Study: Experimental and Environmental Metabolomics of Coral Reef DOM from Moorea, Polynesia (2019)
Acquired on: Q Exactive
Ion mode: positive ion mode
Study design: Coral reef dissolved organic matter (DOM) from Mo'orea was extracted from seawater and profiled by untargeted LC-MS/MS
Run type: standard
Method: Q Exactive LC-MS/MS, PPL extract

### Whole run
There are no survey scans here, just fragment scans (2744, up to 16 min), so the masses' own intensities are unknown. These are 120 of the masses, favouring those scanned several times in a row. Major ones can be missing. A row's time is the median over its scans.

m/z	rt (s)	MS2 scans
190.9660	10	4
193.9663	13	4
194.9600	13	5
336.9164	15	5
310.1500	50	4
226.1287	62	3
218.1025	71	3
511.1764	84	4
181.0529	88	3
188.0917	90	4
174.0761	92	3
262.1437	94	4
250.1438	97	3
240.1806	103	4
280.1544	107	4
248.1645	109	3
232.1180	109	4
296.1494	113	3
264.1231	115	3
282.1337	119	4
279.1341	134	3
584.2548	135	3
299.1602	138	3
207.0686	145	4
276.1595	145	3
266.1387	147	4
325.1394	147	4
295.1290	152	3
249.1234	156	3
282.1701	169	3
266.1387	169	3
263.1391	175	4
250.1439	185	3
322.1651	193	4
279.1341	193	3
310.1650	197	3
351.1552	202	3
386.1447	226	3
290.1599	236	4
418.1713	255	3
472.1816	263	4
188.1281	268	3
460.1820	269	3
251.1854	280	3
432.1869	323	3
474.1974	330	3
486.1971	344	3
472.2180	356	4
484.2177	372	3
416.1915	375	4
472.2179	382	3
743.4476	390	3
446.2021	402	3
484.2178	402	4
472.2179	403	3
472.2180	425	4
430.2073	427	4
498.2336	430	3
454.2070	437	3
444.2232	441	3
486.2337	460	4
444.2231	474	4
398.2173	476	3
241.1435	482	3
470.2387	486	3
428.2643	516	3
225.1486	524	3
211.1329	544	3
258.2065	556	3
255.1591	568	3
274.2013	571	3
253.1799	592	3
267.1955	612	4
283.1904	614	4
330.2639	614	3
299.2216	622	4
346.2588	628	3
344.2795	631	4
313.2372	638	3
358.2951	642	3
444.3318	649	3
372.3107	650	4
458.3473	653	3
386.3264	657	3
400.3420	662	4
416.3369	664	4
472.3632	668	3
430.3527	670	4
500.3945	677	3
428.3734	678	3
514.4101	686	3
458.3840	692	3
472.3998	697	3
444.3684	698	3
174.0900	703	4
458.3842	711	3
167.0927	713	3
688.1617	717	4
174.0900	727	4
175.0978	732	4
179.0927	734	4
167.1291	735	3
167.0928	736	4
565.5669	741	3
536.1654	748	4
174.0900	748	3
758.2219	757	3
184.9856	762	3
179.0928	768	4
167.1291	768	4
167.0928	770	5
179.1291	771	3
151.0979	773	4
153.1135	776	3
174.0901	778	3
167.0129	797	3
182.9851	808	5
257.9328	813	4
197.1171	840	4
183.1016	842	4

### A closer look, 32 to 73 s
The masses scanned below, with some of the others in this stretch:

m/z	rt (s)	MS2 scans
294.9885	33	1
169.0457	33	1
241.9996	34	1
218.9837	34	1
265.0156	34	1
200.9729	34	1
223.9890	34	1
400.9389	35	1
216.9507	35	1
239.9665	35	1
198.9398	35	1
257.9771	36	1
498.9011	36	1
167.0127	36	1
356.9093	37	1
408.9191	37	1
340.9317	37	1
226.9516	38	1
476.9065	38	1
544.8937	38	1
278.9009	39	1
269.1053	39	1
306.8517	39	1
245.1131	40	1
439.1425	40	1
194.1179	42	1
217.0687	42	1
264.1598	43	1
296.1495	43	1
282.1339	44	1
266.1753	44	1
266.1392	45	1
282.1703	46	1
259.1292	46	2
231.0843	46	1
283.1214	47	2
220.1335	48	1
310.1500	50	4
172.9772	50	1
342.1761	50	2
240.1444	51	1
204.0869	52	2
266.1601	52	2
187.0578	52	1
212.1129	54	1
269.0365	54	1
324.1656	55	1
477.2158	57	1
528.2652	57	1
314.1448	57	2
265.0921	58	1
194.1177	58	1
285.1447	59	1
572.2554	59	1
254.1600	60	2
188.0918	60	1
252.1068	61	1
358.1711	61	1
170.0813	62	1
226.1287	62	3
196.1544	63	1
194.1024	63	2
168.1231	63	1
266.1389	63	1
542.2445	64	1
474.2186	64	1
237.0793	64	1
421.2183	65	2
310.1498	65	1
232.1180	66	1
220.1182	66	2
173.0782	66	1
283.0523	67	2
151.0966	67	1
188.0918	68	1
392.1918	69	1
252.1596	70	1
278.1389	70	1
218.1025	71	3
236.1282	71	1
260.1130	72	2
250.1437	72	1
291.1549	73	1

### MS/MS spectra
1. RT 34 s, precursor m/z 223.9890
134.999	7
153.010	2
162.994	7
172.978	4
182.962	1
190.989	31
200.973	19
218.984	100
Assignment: Reads as metal adduct ion. Estimated probability 0.58.

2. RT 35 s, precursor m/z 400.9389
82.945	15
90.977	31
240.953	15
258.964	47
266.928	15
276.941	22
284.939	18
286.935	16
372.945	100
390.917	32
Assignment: Reads as inorganic or metal-containing ion. Estimated probability 0.80.

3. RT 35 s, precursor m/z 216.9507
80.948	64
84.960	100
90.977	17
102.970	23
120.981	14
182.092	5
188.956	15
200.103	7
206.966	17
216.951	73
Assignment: Reads as inorganic or metal-containing ion. Estimated probability 0.80.

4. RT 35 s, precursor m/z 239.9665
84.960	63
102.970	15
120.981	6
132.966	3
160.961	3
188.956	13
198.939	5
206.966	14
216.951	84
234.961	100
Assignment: Reads as inorganic or metal-containing ion. Estimated probability 0.80.

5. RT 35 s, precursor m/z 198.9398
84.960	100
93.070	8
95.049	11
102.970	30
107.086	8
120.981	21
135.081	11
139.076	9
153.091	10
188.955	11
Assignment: Reads as calcium adduct ion (CaCH3O9+). Estimated probability 0.65.

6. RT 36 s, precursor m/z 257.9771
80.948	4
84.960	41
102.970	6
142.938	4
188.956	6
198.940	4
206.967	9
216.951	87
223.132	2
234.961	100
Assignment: Reads as inorganic or metal-containing ion. Estimated probability 0.80.

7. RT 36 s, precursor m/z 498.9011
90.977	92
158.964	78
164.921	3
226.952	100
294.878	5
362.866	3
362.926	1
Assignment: Reads as salt cluster ion. Estimated probability 0.96.

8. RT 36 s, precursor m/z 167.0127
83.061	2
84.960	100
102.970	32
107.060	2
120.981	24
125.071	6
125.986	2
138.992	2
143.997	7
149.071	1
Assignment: Reads as inorganic or metal-containing ion. Estimated probability 0.80.

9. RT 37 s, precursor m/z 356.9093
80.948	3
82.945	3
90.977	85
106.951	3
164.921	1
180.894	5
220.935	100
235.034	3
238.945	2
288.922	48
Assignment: Reads as inorganic or metal-containing ion. This scan alone may not settle the call. Estimated probability 0.78.

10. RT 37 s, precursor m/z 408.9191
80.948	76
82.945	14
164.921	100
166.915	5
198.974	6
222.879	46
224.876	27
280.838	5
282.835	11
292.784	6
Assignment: Reads as inorganic or metal-containing ion. Estimated probability 0.80.

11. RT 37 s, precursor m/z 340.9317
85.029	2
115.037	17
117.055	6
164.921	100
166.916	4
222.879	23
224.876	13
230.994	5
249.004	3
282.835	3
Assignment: Reads as inorganic or metal-containing ion. This scan alone may not settle the call. Estimated probability 0.78.

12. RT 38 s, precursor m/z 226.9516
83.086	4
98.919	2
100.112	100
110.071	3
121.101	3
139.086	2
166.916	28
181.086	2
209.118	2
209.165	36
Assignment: Reads as salt cluster ion. This scan alone may not settle the call. Estimated probability 0.95.

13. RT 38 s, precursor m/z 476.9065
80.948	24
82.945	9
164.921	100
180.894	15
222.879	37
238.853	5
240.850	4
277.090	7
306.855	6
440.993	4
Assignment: Reads as inorganic or metal-containing ion. Estimated probability 0.80.

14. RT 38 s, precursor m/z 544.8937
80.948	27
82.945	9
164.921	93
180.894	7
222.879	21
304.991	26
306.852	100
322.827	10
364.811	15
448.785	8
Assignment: Reads as inorganic or metal-containing ion. Estimated probability 0.80.

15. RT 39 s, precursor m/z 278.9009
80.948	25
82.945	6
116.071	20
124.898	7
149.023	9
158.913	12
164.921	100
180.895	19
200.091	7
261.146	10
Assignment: Reads as inorganic or metal-containing ion. This scan alone may not settle the call. Estimated probability 0.78.

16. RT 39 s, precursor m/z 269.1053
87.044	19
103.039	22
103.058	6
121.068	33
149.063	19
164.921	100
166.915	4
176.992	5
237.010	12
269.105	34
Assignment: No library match. No formula scored well. Low-mass fragments fit 103.039 C4H7O3+, 87.044 C4H7O2+.

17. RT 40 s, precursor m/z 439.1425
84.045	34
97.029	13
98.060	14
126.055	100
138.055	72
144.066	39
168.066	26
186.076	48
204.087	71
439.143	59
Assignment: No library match. Candidate ion formulas, none certain: C23H24N2O5P+ 0.19. Low-mass fragments fit 168.066 C8H10NO3+, 144.066 C6H10NO3+, 138.055 C7H8NO2+, 126.055 C6H8NO2+, 98.060 C5H8NO+, 97.029 C5H5O2+, 84.045 C4H6NO+. Often a marker: 84.045 (glutamate or glutamine fragment); isomers are possible.

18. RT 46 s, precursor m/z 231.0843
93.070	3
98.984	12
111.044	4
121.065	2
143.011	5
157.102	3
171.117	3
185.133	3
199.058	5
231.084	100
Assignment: Tentative composition C8H16NaO6+. This scan alone may not settle the call. Estimated probability 0.89.
Peaks:
231.084 = C8H16NaO6+ (precursor)
199.058 = C7H12NaO5+
121.065 = C8H9O+
111.044 = C6H7O2+
93.070 = C7H9+

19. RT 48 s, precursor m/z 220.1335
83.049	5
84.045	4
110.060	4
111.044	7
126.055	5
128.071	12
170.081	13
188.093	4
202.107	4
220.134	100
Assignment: Ion C13H18NO2+, likely [M+H]+ of C13H17NO2; structure open. Estimated probability 0.78.
Peaks:
220.134 = C13H18NO2+ (precursor)
128.071 = C6H10NO2+
126.055 = C6H8NO2+
111.044 = C6H7O2+
110.060 = C6H8NO+
84.045 = C4H6NO+
83.049 = C5H7O+

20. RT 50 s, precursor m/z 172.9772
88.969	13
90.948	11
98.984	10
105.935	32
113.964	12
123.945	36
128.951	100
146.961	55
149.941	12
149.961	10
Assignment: Reads as inorganic or metal-containing ion. Estimated probability 0.80.

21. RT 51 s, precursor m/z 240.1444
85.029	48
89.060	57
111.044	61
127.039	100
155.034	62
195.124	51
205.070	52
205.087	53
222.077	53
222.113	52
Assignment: Tentative composition C9H22NO6+. The call may need more than this one scan.

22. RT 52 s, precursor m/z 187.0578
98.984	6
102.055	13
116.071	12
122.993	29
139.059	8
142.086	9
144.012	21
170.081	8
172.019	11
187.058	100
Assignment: Ion formula C6H12NaO5+; adduct and structure open. This scan alone may not settle the call.

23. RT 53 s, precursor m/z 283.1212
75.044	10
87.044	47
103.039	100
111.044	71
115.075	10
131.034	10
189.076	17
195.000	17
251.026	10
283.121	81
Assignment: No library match. Candidate ion formulas, none certain: C11H23O6S+ 0.52. Top candidate: [M+H]+ of C11H22O6S. If C11H23O6S+: peaks explained: 189.076 C8H13O5+, 131.034 C5H7O4+, 115.075 C6H11O2+, 111.044 C6H7O2+, 103.039 C4H7O3+, 87.044 C4H7O2+, 75.044 C3H7O2+.

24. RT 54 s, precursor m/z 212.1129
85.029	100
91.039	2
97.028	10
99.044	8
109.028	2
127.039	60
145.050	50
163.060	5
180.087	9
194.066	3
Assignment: Tentatively Methyl beta-galactoside, COC1OC(CO)C(O)C(O)C1O or a related isomer (C7H14O6, [M+NH4]+). Estimated probability 0.50. Likely class: Organooxygen compounds.
Peaks:
180.087 = C6H14NO5+
163.060 = C6H11O5+
145.050 = C6H9O4+
127.039 = C6H7O3+
99.044 = C5H7O2+
97.028 = C5H5O2+
85.029 = C4H5O2+

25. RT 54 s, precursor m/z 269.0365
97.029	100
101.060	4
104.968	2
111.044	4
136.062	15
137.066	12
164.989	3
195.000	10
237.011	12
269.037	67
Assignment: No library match. Candidate ion formulas, none certain: C16H10ClO2+ 0.42. Precursor loses CH4O to 237.011.

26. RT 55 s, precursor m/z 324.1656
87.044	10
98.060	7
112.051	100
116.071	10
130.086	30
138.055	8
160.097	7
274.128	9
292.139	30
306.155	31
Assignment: Ion C13H26NO8+, likely [M+H]+ of C13H25NO8; structure open. This scan alone may not settle the call. Estimated probability 0.89.
Peaks:
306.155 = C13H24NO7+
292.139 = C12H22NO7+
274.128 = C12H20NO6+
160.097 = C7H14NO3+
138.055 = C7H8NO2+
130.086 = C6H12NO2+
116.071 = C5H10NO2+
98.060 = C5H8NO+
87.044 = C4H7O2+

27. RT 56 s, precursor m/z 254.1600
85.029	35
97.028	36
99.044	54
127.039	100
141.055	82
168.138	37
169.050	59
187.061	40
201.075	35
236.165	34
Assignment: Ion C10H24NO6+, likely [M+NH4]+ of C10H20O6; structure open. This scan alone may not settle the call. Estimated probability 0.86.
Peaks:
141.055 = C7H9O3+
127.039 = C6H7O3+
99.044 = C5H7O2+
97.028 = C5H5O2+
85.029 = C4H5O2+

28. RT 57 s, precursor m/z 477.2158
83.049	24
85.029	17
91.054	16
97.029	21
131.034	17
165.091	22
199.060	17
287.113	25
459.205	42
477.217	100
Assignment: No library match. Candidate ion formulas, none certain: C22H39O7P2+ 0.52; C22H37O9S+ 0.12. Top candidate: [M+H]+ of C22H38O7P2. If C22H39O7P2+: fragment formulas: 459.205 C22H37O6P2+, 165.091 C10H13O2+, 131.034 C5H7O4+, 97.029 C5H5O2+, 91.054 C7H7+, 85.029 C4H5O2+, 83.049 C5H7O+. Precursor loses H2O to 459.205.

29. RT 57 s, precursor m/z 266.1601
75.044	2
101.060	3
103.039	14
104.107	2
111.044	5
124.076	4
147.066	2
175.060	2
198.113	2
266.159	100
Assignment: Ion C11H24NO6+, likely [M]+ of C11H24NO6; structure open. Estimated probability 0.72.
Ranked candidates for C11H24NO6 [M]+:
0.10 C[N+](C)(C)CCOC1OC(CO)C(O)C(O)C1O
0.90 other
Peaks:
266.159 = C11H24NO6+ (precursor)
198.113 = C10H16NO3+
147.066 = C6H11O4+
124.076 = C7H10NO+
111.044 = C6H7O2+
104.107 = C5H14NO+
103.039 = C4H7O3+
101.060 = C5H9O2+
75.044 = C3H7O2+

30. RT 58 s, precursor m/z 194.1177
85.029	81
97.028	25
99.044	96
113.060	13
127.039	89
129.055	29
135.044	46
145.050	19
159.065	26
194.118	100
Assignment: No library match. No formula scored well. Precursor loses C3H9N to 135.044. Low-mass fragments fit 113.060 C6H9O2+, 99.044 C5H7O2+, 97.028 C5H5O2+, 85.029 C4H5O2+.

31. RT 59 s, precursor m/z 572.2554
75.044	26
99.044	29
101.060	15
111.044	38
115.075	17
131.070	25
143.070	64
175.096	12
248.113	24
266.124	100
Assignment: Tentative composition C23H42NO15+. Estimated probability 0.67.
Peaks:
266.124 = C10H20NO7+
248.113 = C10H18NO6+
175.096 = C8H15O4+
143.070 = C7H11O3+
131.070 = C6H11O3+
115.075 = C6H11O2+
111.044 = C6H7O2+
101.060 = C5H9O2+
99.044 = C5H7O2+
75.044 = C3H7O2+

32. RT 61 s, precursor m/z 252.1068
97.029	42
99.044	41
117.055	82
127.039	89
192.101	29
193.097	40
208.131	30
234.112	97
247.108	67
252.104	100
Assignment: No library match. No formula scored well. Low-mass fragments fit 117.055 C5H9O3+, 99.044 C5H7O2+, 97.029 C5H5O2+.

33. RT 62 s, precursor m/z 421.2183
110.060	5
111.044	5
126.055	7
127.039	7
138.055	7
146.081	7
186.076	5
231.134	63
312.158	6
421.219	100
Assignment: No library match. Candidate ion formulas, none certain: C18H33N2O9+ 0.61. If C18H33N2O9+: assigned product ions: 231.134 C10H19N2O4+, 186.076 C8H12NO4+, 146.081 C6H12NO3+, 138.055 C7H8NO2+, 127.039 C6H7O3+, 126.055 C6H8NO2+, 111.044 C6H7O2+, 110.060 C6H8NO+.

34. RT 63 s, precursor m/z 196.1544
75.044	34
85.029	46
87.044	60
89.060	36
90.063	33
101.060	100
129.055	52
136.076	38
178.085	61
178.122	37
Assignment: Tentative composition C8H22NO4+.

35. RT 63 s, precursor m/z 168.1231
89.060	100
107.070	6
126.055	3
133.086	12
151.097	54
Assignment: Likely Triethylene glycol, OCCOCCOCCO (C6H14O4, [M+NH4]+). Estimated probability 0.81.
Ranked candidates for C6H14O4 [M+NH4]+:
0.81 Triethylene glycol, OCCOCCOCCO
0.19 other
Peaks:
151.097 = C6H15O4+
133.086 = C6H13O3+
107.070 = C4H11O3+
89.060 = C4H9O2+

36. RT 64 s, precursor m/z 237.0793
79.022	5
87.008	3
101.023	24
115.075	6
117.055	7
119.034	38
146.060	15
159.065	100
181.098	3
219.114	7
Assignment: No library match. Candidate ion formulas, none certain: C9H17O5S+ 0.66. Top candidate: [M+H]+ of C9H16O5S. If C9H17O5S+: assigned product ions: 159.065 C7H11O4+, 119.034 C4H7O4+, 117.055 C5H9O3+, 115.075 C6H11O2+, 101.023 C4H5O3+, 79.022 C2H7OS+.

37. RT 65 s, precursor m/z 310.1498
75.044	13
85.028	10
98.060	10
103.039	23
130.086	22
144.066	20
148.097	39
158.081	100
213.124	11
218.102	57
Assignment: Ion C12H24NO8+, likely [M+H]+ of C12H23NO8; structure open. Estimated probability 0.89.
Ranked candidates for C12H23NO8 [M+H]+:
0.07 COC1OC(CC2(CO)NCC(O)C2O)C(O)C(O)C1O
0.05 COC1OC(CN2CC(O)C(O)C2CO)C(O)C(O)C1O
0.88 other
Peaks:
218.102 = C9H16NO5+
158.081 = C7H12NO3+
148.097 = C6H14NO3+
144.066 = C6H10NO3+
130.086 = C6H12NO2+
103.039 = C4H7O3+
98.060 = C5H8NO+
85.028 = C4H5O2+
75.044 = C3H7O2+

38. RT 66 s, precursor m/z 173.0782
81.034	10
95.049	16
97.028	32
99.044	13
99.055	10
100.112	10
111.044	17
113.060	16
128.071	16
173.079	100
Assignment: Elutes with scan 35, and the two masses fit one molecule, C6H14O4, as [M+NH4]+ there and [M+Na]+ here. That would make the ion C6H14NaO4+.

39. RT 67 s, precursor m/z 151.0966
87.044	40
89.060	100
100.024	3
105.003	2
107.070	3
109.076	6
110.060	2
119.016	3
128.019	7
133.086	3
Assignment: Comes out with scan 35, and the two masses fit one molecule, C6H14O4, as [M+NH4]+ there and [M+H]+ here. Likely Triethylene glycol, OCCOCCOCCO (C6H14O4, [M+H]+). Estimated probability 0.78. Likely class: Organooxygen compounds.
Ranked candidates for C6H14O4 [M+H]+:
0.78 Triethylene glycol, OCCOCCOCCO
0.22 other
Peaks:
89.060 = C4H9O2+
87.044 = C4H7O2+

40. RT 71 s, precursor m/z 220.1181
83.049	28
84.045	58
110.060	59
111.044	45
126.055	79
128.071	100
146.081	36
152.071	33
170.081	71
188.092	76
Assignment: Ion C9H18NO5+, likely [M+H]+ of C9H17NO5; structure open. Estimated probability 0.99. Likely class: Organooxygen compounds.
Peaks:
188.092 = C8H14NO4+
170.081 = C8H12NO3+
152.071 = C8H10NO2+
146.081 = C6H12NO3+
128.071 = C6H10NO2+
126.055 = C6H8NO2+
111.044 = C6H7O2+
110.060 = C6H8NO+
84.045 = C4H6NO+
83.049 = C5H7O+

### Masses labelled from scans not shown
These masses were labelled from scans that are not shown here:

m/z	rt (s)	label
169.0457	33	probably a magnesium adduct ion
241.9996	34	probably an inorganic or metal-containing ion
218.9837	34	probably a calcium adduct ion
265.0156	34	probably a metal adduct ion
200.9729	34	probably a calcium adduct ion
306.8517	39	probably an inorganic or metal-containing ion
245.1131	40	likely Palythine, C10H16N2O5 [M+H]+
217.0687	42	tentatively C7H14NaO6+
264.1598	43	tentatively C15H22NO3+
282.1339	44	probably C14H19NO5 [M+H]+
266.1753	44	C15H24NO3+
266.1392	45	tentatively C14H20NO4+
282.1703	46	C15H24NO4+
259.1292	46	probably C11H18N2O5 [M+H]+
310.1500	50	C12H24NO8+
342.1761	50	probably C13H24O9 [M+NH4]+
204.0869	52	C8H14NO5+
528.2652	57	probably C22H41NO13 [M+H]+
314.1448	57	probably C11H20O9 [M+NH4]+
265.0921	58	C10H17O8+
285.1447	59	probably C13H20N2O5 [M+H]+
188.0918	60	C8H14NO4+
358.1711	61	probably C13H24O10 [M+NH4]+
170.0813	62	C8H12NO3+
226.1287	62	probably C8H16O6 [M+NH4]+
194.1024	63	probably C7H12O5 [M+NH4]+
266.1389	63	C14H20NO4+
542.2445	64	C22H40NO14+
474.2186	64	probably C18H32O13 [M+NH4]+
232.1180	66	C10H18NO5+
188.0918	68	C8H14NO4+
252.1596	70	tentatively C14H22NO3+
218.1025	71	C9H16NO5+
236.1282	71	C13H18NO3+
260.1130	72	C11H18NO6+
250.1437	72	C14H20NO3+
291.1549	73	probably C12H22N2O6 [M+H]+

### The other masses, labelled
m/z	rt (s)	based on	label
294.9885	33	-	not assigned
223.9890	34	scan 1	probably a metal adduct ion
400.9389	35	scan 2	probably an inorganic or metal-containing ion
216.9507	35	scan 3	probably an inorganic or metal-containing ion
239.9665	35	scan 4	probably an inorganic or metal-containing ion
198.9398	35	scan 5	probably a calcium adduct ion
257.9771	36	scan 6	probably an inorganic or metal-containing ion
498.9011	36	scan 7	probably a salt cluster ion
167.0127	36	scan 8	probably an inorganic or metal-containing ion
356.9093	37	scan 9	probably an inorganic or metal-containing ion
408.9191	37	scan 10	probably an inorganic or metal-containing ion
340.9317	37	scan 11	probably an inorganic or metal-containing ion
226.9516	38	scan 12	probably a salt cluster ion
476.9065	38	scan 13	probably an inorganic or metal-containing ion
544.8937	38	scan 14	probably an inorganic or metal-containing ion
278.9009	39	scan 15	probably an inorganic or metal-containing ion
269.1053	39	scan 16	not assigned
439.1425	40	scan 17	not assigned
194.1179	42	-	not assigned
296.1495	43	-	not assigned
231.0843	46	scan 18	tentatively C8H16NaO6+
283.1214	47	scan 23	not assigned
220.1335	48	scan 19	probably C13H17NO2 [M+H]+
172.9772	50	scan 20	probably an inorganic or metal-containing ion
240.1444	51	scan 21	tentatively C9H22NO6+
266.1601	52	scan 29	probably C11H24NO6 [M]+
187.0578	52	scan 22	probably C6H12NaO5+
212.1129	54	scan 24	tentatively Methyl beta-galactoside or an isomer, C7H14O6 [M+NH4]+
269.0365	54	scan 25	not assigned
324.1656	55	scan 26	probably C13H25NO8 [M+H]+
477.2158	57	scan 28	not assigned
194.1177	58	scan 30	not assigned
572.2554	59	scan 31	tentatively C23H42NO15+
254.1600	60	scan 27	probably C10H20O6 [M+NH4]+
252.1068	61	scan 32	not assigned
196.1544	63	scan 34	tentatively C8H22NO4+
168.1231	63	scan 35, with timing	probably [M+NH4]+ of the molecule that gives 151.0966 (likely Triethylene glycol), usually a lab contaminant
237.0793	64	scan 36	not assigned
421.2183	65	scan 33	not assigned
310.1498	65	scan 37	probably C12H23NO8 [M+H]+
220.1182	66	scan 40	probably C9H17NO5 [M+H]+
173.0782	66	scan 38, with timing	probably [M+Na]+ of the molecule that gives 151.0966 (likely Triethylene glycol), usually a lab contaminant
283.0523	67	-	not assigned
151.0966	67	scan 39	likely Triethylene glycol, C6H14O4 [M+H]+, usually a lab contaminant
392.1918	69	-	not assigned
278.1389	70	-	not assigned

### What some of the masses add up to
- At 67 s, 3 masses probably come from one molecule, likely Triethylene glycol (C6H14O4), usually a lab contaminant: 151.0966 [M+H]+, 173.0782 [M+Na]+ and 168.1231 [M+NH4]+.